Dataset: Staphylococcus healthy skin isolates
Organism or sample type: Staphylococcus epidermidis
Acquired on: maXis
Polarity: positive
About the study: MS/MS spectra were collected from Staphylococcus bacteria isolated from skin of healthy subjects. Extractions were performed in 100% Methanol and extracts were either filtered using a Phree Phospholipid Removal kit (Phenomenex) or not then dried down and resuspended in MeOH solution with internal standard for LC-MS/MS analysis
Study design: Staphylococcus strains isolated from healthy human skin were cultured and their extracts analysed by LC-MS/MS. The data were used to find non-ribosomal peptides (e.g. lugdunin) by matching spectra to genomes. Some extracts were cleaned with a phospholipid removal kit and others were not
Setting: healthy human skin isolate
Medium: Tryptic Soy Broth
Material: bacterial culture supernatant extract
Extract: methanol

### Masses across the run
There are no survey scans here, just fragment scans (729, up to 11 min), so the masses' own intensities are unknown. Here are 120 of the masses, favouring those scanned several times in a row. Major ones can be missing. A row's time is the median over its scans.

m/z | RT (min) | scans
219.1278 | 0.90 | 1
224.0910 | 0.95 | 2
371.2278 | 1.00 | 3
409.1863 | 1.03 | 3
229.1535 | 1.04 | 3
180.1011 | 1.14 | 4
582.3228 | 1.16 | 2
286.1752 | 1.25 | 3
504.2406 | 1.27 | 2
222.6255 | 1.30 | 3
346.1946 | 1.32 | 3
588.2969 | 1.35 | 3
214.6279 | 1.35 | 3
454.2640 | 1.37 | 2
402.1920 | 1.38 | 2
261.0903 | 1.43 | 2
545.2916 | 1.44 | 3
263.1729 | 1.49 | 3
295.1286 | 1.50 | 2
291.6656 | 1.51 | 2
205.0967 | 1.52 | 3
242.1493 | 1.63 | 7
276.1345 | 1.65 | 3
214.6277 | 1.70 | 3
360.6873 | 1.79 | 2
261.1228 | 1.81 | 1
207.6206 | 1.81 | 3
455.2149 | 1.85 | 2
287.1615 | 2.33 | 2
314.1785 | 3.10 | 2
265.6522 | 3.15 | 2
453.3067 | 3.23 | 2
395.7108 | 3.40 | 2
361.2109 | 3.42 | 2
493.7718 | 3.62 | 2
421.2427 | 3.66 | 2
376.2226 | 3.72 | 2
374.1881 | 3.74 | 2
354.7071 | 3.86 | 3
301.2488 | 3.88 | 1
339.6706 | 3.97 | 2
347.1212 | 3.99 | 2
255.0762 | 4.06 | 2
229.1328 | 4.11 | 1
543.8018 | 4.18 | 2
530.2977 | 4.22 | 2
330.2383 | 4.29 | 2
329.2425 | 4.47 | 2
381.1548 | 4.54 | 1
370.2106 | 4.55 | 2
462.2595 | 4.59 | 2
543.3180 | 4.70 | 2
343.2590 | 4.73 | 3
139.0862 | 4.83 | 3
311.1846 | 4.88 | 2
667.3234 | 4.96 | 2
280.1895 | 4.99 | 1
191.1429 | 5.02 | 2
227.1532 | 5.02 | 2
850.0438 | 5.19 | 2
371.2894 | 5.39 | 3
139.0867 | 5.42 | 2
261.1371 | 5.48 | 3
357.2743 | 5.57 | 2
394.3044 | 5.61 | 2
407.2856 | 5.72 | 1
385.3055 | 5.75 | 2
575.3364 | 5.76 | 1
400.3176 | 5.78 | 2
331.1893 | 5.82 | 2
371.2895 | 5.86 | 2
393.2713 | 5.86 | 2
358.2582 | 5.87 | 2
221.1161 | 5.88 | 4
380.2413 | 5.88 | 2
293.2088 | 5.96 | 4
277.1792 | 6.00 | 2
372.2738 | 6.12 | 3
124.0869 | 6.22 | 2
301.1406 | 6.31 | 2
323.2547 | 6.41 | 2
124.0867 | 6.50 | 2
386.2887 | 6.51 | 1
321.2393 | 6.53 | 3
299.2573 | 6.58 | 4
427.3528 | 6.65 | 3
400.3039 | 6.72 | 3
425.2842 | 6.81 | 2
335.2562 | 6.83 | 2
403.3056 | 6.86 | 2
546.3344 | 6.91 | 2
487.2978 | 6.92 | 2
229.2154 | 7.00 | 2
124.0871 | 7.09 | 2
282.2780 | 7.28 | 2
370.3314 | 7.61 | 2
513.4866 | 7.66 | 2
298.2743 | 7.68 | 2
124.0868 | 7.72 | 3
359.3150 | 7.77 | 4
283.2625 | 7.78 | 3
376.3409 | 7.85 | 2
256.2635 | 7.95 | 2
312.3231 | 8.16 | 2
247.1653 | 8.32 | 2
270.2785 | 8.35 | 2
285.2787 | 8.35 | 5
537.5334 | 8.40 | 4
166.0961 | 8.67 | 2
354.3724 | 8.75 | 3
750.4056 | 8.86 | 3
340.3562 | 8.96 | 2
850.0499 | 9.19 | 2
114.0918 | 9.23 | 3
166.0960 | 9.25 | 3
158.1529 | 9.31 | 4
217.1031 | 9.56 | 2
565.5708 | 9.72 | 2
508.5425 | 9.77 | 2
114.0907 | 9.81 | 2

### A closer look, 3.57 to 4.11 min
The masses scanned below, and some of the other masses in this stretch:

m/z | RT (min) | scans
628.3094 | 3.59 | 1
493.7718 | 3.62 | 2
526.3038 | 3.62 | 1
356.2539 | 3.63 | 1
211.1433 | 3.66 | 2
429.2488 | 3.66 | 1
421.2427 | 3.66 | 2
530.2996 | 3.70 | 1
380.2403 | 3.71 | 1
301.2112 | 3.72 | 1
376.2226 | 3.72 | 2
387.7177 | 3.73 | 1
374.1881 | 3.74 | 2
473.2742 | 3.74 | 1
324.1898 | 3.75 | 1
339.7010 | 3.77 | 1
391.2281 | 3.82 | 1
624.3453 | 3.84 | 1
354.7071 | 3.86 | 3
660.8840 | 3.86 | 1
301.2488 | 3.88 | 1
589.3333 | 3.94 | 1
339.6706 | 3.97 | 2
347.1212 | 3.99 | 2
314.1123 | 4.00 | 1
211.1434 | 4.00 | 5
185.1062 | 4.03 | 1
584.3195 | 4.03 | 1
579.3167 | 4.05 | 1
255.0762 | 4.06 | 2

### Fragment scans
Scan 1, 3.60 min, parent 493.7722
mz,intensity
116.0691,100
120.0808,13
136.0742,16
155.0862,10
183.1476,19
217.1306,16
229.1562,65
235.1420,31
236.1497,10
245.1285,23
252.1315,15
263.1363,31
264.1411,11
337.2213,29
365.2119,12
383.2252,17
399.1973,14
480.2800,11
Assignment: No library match. Formula: undetermined. Small ions: 116.0691 C5H10NO2+.

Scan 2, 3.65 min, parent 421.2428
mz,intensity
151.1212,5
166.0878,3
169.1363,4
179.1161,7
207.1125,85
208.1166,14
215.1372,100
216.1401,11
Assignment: Ion C21H33N4O5+, likely [M+H]+ of C21H32N4O5; structure open. Class: Carboxylic acids and derivatives.
Fragment ions: m/z 215.1372 C10H19N2O3+; m/z 207.1125 C11H15N2O2+; m/z 179.1161 C10H15N2O+; m/z 151.1212 C9H15N2+

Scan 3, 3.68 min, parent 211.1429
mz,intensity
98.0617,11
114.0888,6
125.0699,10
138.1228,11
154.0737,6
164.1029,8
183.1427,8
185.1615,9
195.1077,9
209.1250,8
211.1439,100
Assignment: Ion formula probably C11H19N2O2+.

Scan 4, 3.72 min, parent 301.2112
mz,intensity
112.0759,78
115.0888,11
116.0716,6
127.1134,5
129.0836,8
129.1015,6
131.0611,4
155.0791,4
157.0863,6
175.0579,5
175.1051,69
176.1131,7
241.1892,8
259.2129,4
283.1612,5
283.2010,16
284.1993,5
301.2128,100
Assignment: Ion formula probably C15H29N2O4+. A better scan would help confirm this.
Fragment ions: m/z 301.2128 C15H29N2O4+ precursor; m/z 283.2010 C15H27N2O3+ (H2O lost); m/z 241.1892 C13H25N2O2+ (C2H4O2 lost); m/z 157.0863 C8H13O3+; m/z 131.0611 C8H7N2+; m/z 129.1015 C6H13N2O+; m/z 127.1134 C8H15O+; m/z 116.0716 C5H10NO2+; m/z 112.0759 C6H10NO+

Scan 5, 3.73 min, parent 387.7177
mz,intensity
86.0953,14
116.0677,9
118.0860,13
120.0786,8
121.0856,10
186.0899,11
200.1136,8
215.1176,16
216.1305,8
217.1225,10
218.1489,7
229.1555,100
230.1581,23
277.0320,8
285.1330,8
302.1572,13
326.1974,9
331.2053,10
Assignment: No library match. Formula: undetermined. Small ions: 118.0860 C5H12NO2+, 86.0953 C5H12N+.

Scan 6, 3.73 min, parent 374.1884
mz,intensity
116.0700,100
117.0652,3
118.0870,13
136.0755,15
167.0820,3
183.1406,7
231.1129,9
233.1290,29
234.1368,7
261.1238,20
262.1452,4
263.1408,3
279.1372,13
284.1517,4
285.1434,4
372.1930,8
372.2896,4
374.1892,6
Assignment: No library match. Ranked ion formulas (unconfirmed): C20H28N3O2S+ 0.13. Small ions: 118.0870 C5H12NO2+, 116.0700 C5H10NO2+.

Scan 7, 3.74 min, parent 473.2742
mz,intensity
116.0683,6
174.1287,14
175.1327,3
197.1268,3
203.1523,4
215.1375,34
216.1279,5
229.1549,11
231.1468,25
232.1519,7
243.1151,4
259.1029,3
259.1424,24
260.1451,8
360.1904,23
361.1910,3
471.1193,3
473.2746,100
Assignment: Ion formula probably C25H37N4O5+.
Fragment ions: m/z 473.2746 C25H37N4O5+ precursor; m/z 360.1904 C19H26N3O4+; m/z 259.1029 C9H15N4O5+; m/z 229.1549 C11H21N2O3+; m/z 215.1375 C10H19N2O3+; m/z 197.1268 C10H17N2O2+; m/z 174.1287 C12H16N+

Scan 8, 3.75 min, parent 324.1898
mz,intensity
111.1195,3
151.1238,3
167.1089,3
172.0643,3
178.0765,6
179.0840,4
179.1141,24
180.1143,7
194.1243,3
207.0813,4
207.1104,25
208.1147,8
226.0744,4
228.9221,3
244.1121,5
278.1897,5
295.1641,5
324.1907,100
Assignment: Ion formula probably C16H26N3O4+. A better scan would help confirm this.
Fragment ions: m/z 324.1907 C16H26N3O4+ precursor; m/z 295.1641 C15H23N2O4+ (CH3N lost); m/z 207.1104 C11H15N2O2+; m/z 179.0840 C14H11+; m/z 151.1238 C9H15N2+

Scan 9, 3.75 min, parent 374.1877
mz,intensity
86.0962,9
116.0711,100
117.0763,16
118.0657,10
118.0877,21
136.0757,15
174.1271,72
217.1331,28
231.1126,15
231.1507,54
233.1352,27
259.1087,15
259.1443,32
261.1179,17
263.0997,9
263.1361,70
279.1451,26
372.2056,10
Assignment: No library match. Formula: undetermined. Small ions: 118.0877 C5H12NO2+, 116.0711 C5H10NO2+, 86.0962 C5H12N+.

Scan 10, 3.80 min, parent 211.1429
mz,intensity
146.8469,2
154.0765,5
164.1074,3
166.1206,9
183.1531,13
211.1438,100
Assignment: Ion formula probably C11H19N2O2+.

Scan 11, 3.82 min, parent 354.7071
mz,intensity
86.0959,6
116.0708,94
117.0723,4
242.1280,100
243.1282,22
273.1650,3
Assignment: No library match. Formula: undetermined. Small ions: 116.0708 C5H10NO2+, 86.0959 C5H12N+.

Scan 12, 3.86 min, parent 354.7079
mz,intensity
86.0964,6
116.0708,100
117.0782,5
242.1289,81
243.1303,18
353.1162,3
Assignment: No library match. Formula: undetermined. Small ions: 116.0708 C5H10NO2+, 86.0964 C5H12N+.

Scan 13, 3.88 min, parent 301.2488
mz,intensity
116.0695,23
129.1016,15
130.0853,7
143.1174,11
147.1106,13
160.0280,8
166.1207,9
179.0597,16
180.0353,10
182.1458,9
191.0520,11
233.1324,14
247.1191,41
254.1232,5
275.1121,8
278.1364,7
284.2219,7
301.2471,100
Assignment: Ion formula C16H33N2O3+; adduct and structure open. A better scan would help confirm this.

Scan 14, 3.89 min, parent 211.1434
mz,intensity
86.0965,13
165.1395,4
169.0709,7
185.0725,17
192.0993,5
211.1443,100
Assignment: Ion formula C11H19N2O2+; adduct and structure open. A better scan would help confirm this.

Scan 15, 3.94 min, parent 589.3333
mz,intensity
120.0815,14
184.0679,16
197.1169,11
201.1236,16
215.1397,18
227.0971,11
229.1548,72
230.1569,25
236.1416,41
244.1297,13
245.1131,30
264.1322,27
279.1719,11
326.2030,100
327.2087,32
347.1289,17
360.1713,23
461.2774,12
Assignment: Ion C29H45N6O7+, likely [M+H]+ of C29H44N6O7; structure open. A better scan would help confirm this.
Fragment ions: m/z 461.2774 C24H37N4O5+; m/z 347.1289 C11H19N6O7+; m/z 326.2030 C11H28N5O6+; m/z 244.1297 C10H18N3O4+; m/z 229.1548 C11H21N2O3+; m/z 227.0971 C5H15N4O6+; m/z 215.1397 C10H19N2O3+; m/z 201.1236 C9H17N2O3+; m/z 197.1169 C11H17O3+; m/z 120.0815 C8H10N+

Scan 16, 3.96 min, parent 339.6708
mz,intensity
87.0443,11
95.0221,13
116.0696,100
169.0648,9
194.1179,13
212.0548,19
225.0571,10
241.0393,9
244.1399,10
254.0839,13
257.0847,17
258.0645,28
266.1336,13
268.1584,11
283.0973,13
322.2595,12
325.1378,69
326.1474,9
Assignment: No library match. Formula: undetermined. Small ions: 116.0696 C5H10NO2+, 87.0443 C4H7O2+.

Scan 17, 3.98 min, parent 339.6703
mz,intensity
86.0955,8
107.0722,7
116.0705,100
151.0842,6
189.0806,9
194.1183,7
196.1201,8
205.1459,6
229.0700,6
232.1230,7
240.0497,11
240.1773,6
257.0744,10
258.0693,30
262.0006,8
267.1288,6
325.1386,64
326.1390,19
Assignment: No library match. Formula: undetermined. Small ions: 116.0705 C5H10NO2+, 86.0955 C5H12N+.

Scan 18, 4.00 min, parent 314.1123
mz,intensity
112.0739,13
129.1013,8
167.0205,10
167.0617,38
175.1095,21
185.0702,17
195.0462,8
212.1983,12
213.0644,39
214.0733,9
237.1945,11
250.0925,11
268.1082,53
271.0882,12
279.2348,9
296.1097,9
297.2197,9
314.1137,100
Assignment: Ion C16H16N3O4+, likely [M+H]+ of C16H15N3O4; structure open. A better scan would help confirm this.
Fragment ions: m/z 314.1137 C16H16N3O4+ precursor; m/z 268.1082 C15H14N3O2+ (CH2O2 lost); m/z 213.0644 C12H9N2O2+; m/z 185.0702 C11H9N2O+; m/z 167.0617 C11H7N2+; m/z 112.0739 C6H10NO+

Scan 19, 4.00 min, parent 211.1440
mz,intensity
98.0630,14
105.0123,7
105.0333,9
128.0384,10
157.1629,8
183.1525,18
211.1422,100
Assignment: Ion formula C11H19N2O2+; adduct and structure open. A better scan would help confirm this.

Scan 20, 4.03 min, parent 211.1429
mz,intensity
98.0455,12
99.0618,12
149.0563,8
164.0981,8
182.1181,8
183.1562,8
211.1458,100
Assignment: Ion formula probably C11H19N2O2+. A better scan would help confirm this.

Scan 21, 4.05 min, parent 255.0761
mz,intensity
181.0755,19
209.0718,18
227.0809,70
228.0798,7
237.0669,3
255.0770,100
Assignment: Ion C14H11N2O3+, likely [M+H]+ of C14H10N2O3; structure open.
Fragment ions: m/z 255.0770 C14H11N2O3+ precursor; m/z 227.0809 C13H11N2O2+ (CO lost); m/z 209.0718 C13H9N2O+ (CH2O2 lost); m/z 181.0755 C12H9N2+ (C2H2O3 lost)
Candidates for C14H10N2O3 [M+H]+, with the chance of each: 9H-Pyrido(3,4-b)indole-3-carboxylic acid, 1-acetyl-, CC(=O)c1nc(C(=O)O)cc2c1[nH]c1ccccc12 (0.15); O=C(O)c1cc2c([nH]c3ccccc32)c(C=CO)n1 (in silico) (0.10); none of these (0.75)

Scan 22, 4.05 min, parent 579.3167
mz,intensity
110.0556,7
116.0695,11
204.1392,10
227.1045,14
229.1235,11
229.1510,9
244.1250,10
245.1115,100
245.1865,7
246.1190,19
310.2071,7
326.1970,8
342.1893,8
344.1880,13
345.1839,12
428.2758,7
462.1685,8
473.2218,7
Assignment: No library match. Formula: undetermined. Small ions: 116.0695 C5H10NO2+.

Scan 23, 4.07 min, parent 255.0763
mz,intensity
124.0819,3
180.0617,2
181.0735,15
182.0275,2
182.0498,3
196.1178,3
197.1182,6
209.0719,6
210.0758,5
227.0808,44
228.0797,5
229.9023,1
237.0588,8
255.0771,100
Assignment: Ion C14H11N2O3+, likely [M+H]+ of C14H10N2O3; structure open. A better scan would help confirm this.
Fragment ions: m/z 255.0771 C14H11N2O3+ precursor; m/z 227.0808 C13H11N2O2+ (CO lost); m/z 209.0719 C13H9N2O+ (CH2O2 lost)
Candidates for C14H10N2O3 [M+H]+, with the chance of each: 9H-Pyrido(3,4-b)indole-3-carboxylic acid, 1-acetyl-, CC(=O)c1nc(C(=O)O)cc2c1[nH]c1ccccc12 (0.13); O=C(O)c1cc2c([nH]c3ccccc32)c(C=CO)n1 (in silico) (0.04); 5-methyl-4-oxo-1H-1,10-phenanthroline-2-carboxylic acid, Cc1cc2cccnc2c2[nH]c(C(=O)O)cc(=O)c12 (0.03); none of these (0.80)

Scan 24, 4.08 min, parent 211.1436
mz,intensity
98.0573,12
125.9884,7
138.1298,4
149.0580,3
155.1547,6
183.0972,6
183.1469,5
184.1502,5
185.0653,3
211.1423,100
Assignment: Ion formula C11H19N2O2+; adduct and structure open. A better scan would help confirm this.

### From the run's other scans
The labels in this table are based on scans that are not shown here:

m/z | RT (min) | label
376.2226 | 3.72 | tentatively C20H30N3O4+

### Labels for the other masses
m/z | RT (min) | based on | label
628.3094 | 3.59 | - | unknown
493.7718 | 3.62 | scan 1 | unknown
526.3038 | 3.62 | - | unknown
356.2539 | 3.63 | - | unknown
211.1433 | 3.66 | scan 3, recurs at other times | tentatively C11H19N2O2+ (perhaps background, or a peak's tail)
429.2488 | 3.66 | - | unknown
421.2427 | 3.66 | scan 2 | probably C21H32N4O5 [M+H]+
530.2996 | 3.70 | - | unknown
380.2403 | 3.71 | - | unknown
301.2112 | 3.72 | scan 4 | tentatively C15H29N2O4+
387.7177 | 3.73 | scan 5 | unknown
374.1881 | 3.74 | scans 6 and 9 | unknown
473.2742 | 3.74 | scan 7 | tentatively C25H37N4O5+
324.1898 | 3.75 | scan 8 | tentatively C16H26N3O4+
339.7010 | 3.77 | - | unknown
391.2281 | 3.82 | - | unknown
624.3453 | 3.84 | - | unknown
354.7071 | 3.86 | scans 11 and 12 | unknown
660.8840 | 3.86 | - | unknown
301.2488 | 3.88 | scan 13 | probably C16H33N2O3+
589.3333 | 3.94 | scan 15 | probably C29H44N6O7 [M+H]+
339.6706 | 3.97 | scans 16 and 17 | unknown
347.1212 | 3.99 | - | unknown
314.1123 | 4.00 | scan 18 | probably C16H15N3O4 [M+H]+
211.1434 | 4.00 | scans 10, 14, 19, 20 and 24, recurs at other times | tentatively C11H19N2O2+ (perhaps background, or a peak's tail)
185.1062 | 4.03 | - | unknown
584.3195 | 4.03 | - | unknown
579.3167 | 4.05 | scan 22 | unknown
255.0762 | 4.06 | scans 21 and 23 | probably C14H10N2O3 [M+H]+